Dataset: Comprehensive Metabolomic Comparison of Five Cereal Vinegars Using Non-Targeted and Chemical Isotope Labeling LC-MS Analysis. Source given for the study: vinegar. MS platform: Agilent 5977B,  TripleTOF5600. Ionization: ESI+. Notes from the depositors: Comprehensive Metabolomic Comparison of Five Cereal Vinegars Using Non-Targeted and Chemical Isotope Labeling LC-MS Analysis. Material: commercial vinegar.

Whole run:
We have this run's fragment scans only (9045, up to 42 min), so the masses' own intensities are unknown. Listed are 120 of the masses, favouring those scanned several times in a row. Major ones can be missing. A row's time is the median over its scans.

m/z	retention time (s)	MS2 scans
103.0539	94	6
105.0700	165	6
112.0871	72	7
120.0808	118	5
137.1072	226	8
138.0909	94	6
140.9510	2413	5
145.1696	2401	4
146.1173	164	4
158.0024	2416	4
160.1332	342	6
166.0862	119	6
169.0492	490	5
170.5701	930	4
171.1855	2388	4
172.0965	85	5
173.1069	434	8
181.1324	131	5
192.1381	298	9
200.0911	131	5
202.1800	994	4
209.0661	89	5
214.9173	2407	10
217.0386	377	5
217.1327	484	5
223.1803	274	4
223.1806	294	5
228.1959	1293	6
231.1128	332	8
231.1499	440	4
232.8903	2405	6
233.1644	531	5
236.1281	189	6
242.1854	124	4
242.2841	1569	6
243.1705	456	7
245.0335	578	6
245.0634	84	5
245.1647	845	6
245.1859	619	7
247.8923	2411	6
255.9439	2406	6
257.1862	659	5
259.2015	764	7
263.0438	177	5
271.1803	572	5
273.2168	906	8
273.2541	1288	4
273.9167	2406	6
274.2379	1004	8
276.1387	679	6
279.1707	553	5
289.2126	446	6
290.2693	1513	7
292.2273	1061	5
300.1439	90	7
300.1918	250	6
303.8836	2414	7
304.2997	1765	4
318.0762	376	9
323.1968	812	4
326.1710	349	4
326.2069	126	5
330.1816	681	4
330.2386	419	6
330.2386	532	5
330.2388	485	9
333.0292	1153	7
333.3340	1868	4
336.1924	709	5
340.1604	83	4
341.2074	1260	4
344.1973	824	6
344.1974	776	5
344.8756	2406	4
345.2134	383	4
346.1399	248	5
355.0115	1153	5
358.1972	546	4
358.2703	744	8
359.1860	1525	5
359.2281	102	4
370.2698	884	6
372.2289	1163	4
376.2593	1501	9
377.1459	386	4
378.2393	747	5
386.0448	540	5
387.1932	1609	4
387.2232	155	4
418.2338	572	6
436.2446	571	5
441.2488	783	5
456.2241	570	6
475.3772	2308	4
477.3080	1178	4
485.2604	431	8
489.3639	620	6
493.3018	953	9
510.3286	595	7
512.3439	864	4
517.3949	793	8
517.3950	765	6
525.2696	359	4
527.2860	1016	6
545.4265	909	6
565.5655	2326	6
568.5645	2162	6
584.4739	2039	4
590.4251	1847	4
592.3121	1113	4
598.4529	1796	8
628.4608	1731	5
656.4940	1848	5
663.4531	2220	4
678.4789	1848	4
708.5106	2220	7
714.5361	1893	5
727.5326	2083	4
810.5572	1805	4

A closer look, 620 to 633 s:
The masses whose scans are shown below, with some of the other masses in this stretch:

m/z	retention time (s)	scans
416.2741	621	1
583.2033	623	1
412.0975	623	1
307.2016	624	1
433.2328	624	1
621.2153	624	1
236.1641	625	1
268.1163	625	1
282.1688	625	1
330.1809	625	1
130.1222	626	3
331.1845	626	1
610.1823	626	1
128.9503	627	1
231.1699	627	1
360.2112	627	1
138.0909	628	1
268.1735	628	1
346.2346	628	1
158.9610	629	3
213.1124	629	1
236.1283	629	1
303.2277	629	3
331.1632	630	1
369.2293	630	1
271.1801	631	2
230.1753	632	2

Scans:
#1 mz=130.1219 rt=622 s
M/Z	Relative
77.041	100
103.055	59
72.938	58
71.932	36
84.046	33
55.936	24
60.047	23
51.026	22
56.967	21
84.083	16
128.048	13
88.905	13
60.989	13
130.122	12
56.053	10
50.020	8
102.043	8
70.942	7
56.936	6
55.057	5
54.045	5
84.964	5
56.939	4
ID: Tentative composition C7H16NO+. Some main peaks are unassigned, so the spectrum may be mixed.

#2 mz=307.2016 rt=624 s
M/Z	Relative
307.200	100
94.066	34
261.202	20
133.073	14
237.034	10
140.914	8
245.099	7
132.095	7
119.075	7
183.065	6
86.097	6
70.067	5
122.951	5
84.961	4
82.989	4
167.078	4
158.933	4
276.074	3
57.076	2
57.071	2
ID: Tentative composition C17H27N2O3+.

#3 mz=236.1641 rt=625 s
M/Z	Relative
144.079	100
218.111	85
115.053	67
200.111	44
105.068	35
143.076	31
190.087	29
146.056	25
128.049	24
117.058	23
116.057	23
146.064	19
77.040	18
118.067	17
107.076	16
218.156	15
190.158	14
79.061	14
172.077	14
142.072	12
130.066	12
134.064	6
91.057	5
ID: Likely formula C14H21NO2 ([M+H]+, ion C14H22NO2+). Some main peaks are unassigned, so the spectrum may be mixed.

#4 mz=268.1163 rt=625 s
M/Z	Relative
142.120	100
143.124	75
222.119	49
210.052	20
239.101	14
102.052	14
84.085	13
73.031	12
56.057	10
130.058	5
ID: Composition C11H19NNaO5+; not identified further. Another ion of the same compound would help confirm this. Some main peaks are unassigned, so the spectrum may be mixed.

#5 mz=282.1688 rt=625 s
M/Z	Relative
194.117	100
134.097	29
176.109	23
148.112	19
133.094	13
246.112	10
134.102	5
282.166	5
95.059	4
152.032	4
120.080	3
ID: Likely formula C15H23NO4 ([M+H]+, ion C15H24NO4+). Confidence 0.94.
Assigned peaks:
- m/z 134.097 C9H12N+
- m/z 148.112 C10H14N+
- m/z 194.117 C11H16NO2+ (C4H8O2 lost)

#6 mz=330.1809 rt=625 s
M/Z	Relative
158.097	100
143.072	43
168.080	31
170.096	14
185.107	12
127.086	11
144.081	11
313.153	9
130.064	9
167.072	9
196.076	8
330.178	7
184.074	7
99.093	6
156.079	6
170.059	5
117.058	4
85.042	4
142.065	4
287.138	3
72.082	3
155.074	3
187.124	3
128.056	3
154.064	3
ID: Likely formula C18H23N3O3 ([M+H]+, ion C18H24N3O3+). Confidence 1.00.
Possible structures for C18H23N3O3 [M+H]+ (probability):
- CC1NC(C(=O)NC(C(=O)O)C(C)C)Cc2c1[nH]c1ccccc21 (in silico) 0.13
- other 0.87
Assigned peaks:
- m/z 99.093 C5H11N2+
- m/z 127.086 C6H11N2O+
- m/z 130.064 C9H8N+
- m/z 143.072 C10H9N+•
- m/z 144.081 C10H10N+
- m/z 158.097 C11H12N+
- m/z 168.080 C12H10N+
- m/z 170.096 C12H12N+
- m/z 185.107 C12H13N2+
- m/z 196.076 C13H10NO+
- m/z 330.178 C18H24N3O3+ precursor

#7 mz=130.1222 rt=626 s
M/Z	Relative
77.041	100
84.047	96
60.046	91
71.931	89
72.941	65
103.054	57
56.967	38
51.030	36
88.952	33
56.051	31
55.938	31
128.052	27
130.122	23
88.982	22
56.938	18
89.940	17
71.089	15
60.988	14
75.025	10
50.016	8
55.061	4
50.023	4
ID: Tentative composition C7H16NO+. Some main peaks are unassigned, so the spectrum may be mixed.

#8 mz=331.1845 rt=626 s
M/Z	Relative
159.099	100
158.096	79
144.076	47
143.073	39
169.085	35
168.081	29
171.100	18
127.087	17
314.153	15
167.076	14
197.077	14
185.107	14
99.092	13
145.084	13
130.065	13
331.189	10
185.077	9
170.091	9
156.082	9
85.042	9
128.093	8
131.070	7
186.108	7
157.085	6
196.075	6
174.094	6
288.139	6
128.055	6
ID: Likely formula C18H23N3O3 ([M+H]+, ion C18H24N3O3+). The selected precursor is its M+1 isotope peak. Confidence 0.88.

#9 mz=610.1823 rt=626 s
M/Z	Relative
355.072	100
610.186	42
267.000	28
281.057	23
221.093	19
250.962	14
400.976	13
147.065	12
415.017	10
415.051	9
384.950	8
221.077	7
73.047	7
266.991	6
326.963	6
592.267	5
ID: Reads as siloxane background ion. Confidence 0.95.

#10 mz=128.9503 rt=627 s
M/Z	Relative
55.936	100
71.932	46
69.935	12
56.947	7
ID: Likely formula C2H2Cl2O2 ([M+H]+, ion C2H3Cl2O2+). Some main peaks are unassigned, so the spectrum may be mixed.

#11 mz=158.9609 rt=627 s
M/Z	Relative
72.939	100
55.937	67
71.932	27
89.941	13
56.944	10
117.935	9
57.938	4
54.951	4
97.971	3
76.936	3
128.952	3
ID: Reads as inorganic or metal-containing ion. Confidence 0.80.

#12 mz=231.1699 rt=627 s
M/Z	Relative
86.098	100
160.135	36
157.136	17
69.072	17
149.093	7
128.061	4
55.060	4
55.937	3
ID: Tentative composition C11H23N2O3+. A better scan would help confirm this. Some main peaks are unassigned, so the spectrum may be mixed.

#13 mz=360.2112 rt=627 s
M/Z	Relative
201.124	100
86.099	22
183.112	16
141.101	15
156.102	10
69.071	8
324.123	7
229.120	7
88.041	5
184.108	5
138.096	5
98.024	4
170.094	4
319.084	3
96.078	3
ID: Likely formula C16H29N3O6 ([M+H]+, ion C16H30N3O6+). Confidence 0.97. Likely class: Polypeptides.
Possible structures for C16H29N3O6 [M+H]+ (probability):
- Asp-Ile-Ile, CCC(C)C(NC(=O)C(NC(=O)C(N)CC(=O)O)C(C)CC)C(=O)O 0.11
- Asp-Leu-Ile, CCC(C)C(NC(=O)C(CC(C)C)NC(=O)C(N)CC(=O)O)C(=O)O 0.08
- Asp-Leu-Leu, CC(C)CC(NC(=O)C(CC(C)C)NC(=O)C(N)CC(=O)O)C(=O)O 0.07
- Asp-Ile-Leu, CCC(C)C(NC(=O)C(N)CC(=O)O)C(=O)NC(CC(C)C)C(=O)O 0.07
- other 0.67
Assigned peaks:
- m/z 88.041 C3H6NO2+
- m/z 141.101 C7H13N2O+
- m/z 156.102 C8H14NO2+
- m/z 183.112 C9H15N2O2+
- m/z 184.108 C8H14N3O2+
- m/z 201.124 C9H17N2O3+
- m/z 229.120 C10H17N2O4+

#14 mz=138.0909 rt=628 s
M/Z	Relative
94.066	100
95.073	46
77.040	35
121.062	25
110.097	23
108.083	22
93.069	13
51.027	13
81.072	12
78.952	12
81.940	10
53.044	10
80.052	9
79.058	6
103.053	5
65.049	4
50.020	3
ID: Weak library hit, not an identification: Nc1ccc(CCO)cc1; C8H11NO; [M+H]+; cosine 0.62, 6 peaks. Formula candidates: C8H12NO+, score 0.86. If right, neutral C8H11NO, [M+H]+. Under C8H12NO+: fragment formulas: 110.097 C7H12N+, 94.066 C6H8N+, 77.040 C6H5+. Neutral losses: CO to 110.097, CH3NO to 93.069.

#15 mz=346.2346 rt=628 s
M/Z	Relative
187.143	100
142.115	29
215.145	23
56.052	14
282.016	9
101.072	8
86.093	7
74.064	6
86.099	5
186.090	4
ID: Tentatively Thr-Ile-Leu, CCC(C)C(NC(=O)C(N)C(C)O)C(=O)NC(CC(C)C)C(=O)O or a related isomer (C16H31N3O5, [M+H]+). Confidence 0.51. Likely class: Polypeptides.
Possible structures for C16H31N3O5 [M+H]+ (probability):
- Thr-Ile-Leu, CCC(C)C(NC(=O)C(N)C(C)O)C(=O)NC(CC(C)C)C(=O)O 0.04
- Thr-Ile-Ile, CCC(C)C(NC(=O)C(NC(=O)C(N)C(C)O)C(C)CC)C(=O)O 0.04
- Thr-Leu-Leu, CC(C)CC(NC(=O)C(CC(C)C)NC(=O)C(N)C(C)O)C(=O)O 0.04
- Thr-Leu-Ile, CCC(C)C(NC(=O)C(CC(C)C)NC(=O)C(N)C(C)O)C(=O)O 0.04
- other 0.84
Assigned peaks:
- m/z 101.072 C4H9N2O+
- m/z 187.143 C9H19N2O2+
- m/z 215.145 C15H19O+

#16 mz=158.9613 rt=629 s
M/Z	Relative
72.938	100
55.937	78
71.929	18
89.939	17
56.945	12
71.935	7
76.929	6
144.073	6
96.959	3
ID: Reads as salt cluster ion. Confidence 0.80.

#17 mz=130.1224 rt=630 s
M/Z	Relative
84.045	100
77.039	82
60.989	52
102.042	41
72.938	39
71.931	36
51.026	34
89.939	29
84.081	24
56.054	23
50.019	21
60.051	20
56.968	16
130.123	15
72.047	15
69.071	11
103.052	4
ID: Likely formula C7H15NO ([M+H]+, ion C7H16NO+). Some main peaks are unassigned, so the spectrum may be mixed.

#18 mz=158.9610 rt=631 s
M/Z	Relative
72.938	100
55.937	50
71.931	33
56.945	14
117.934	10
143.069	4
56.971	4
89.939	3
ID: Reads as inorganic or metal-containing ion. Confidence 0.80.

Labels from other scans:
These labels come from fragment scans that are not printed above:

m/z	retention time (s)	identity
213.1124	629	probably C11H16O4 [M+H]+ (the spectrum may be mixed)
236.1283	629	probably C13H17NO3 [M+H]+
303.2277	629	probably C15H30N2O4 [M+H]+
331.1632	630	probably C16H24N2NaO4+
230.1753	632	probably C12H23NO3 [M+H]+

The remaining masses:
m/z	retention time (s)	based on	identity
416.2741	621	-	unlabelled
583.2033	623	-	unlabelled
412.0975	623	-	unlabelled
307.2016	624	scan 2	tentatively C17H27N2O3+
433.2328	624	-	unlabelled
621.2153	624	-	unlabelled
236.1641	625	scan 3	probably C14H21NO2 [M+H]+ (the spectrum may be mixed)
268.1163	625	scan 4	probably C11H19NNaO5+ (the spectrum may be mixed)
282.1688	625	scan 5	probably C15H23NO4 [M+H]+
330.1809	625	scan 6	probably C18H23N3O3 [M+H]+
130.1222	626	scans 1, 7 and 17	probably C7H15NO [M+H]+ (the spectrum may be mixed)
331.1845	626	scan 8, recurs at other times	perhaps an isotope peak of C18H24N3O3+ (perhaps background, or a peak's tail)
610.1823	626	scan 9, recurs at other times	probably a siloxane background ion (perhaps background, or a peak's tail)
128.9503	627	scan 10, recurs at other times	probably C2H2Cl2O2 [M+H]+ (the spectrum may be mixed) (perhaps background, or a peak's tail)
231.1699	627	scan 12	tentatively C11H23N2O3+ (the spectrum may be mixed)
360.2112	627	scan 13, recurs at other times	probably C16H29N3O6 [M+H]+ (perhaps background, or a peak's tail)
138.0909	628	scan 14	unlabelled
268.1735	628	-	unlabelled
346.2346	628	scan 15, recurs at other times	tentatively Thr-Ile-Leu or an isomer, C16H31N3O5 [M+H]+ (perhaps background, or a peak's tail)
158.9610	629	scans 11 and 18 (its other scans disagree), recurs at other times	probably an inorganic or metal-containing ion (perhaps background, or a peak's tail)
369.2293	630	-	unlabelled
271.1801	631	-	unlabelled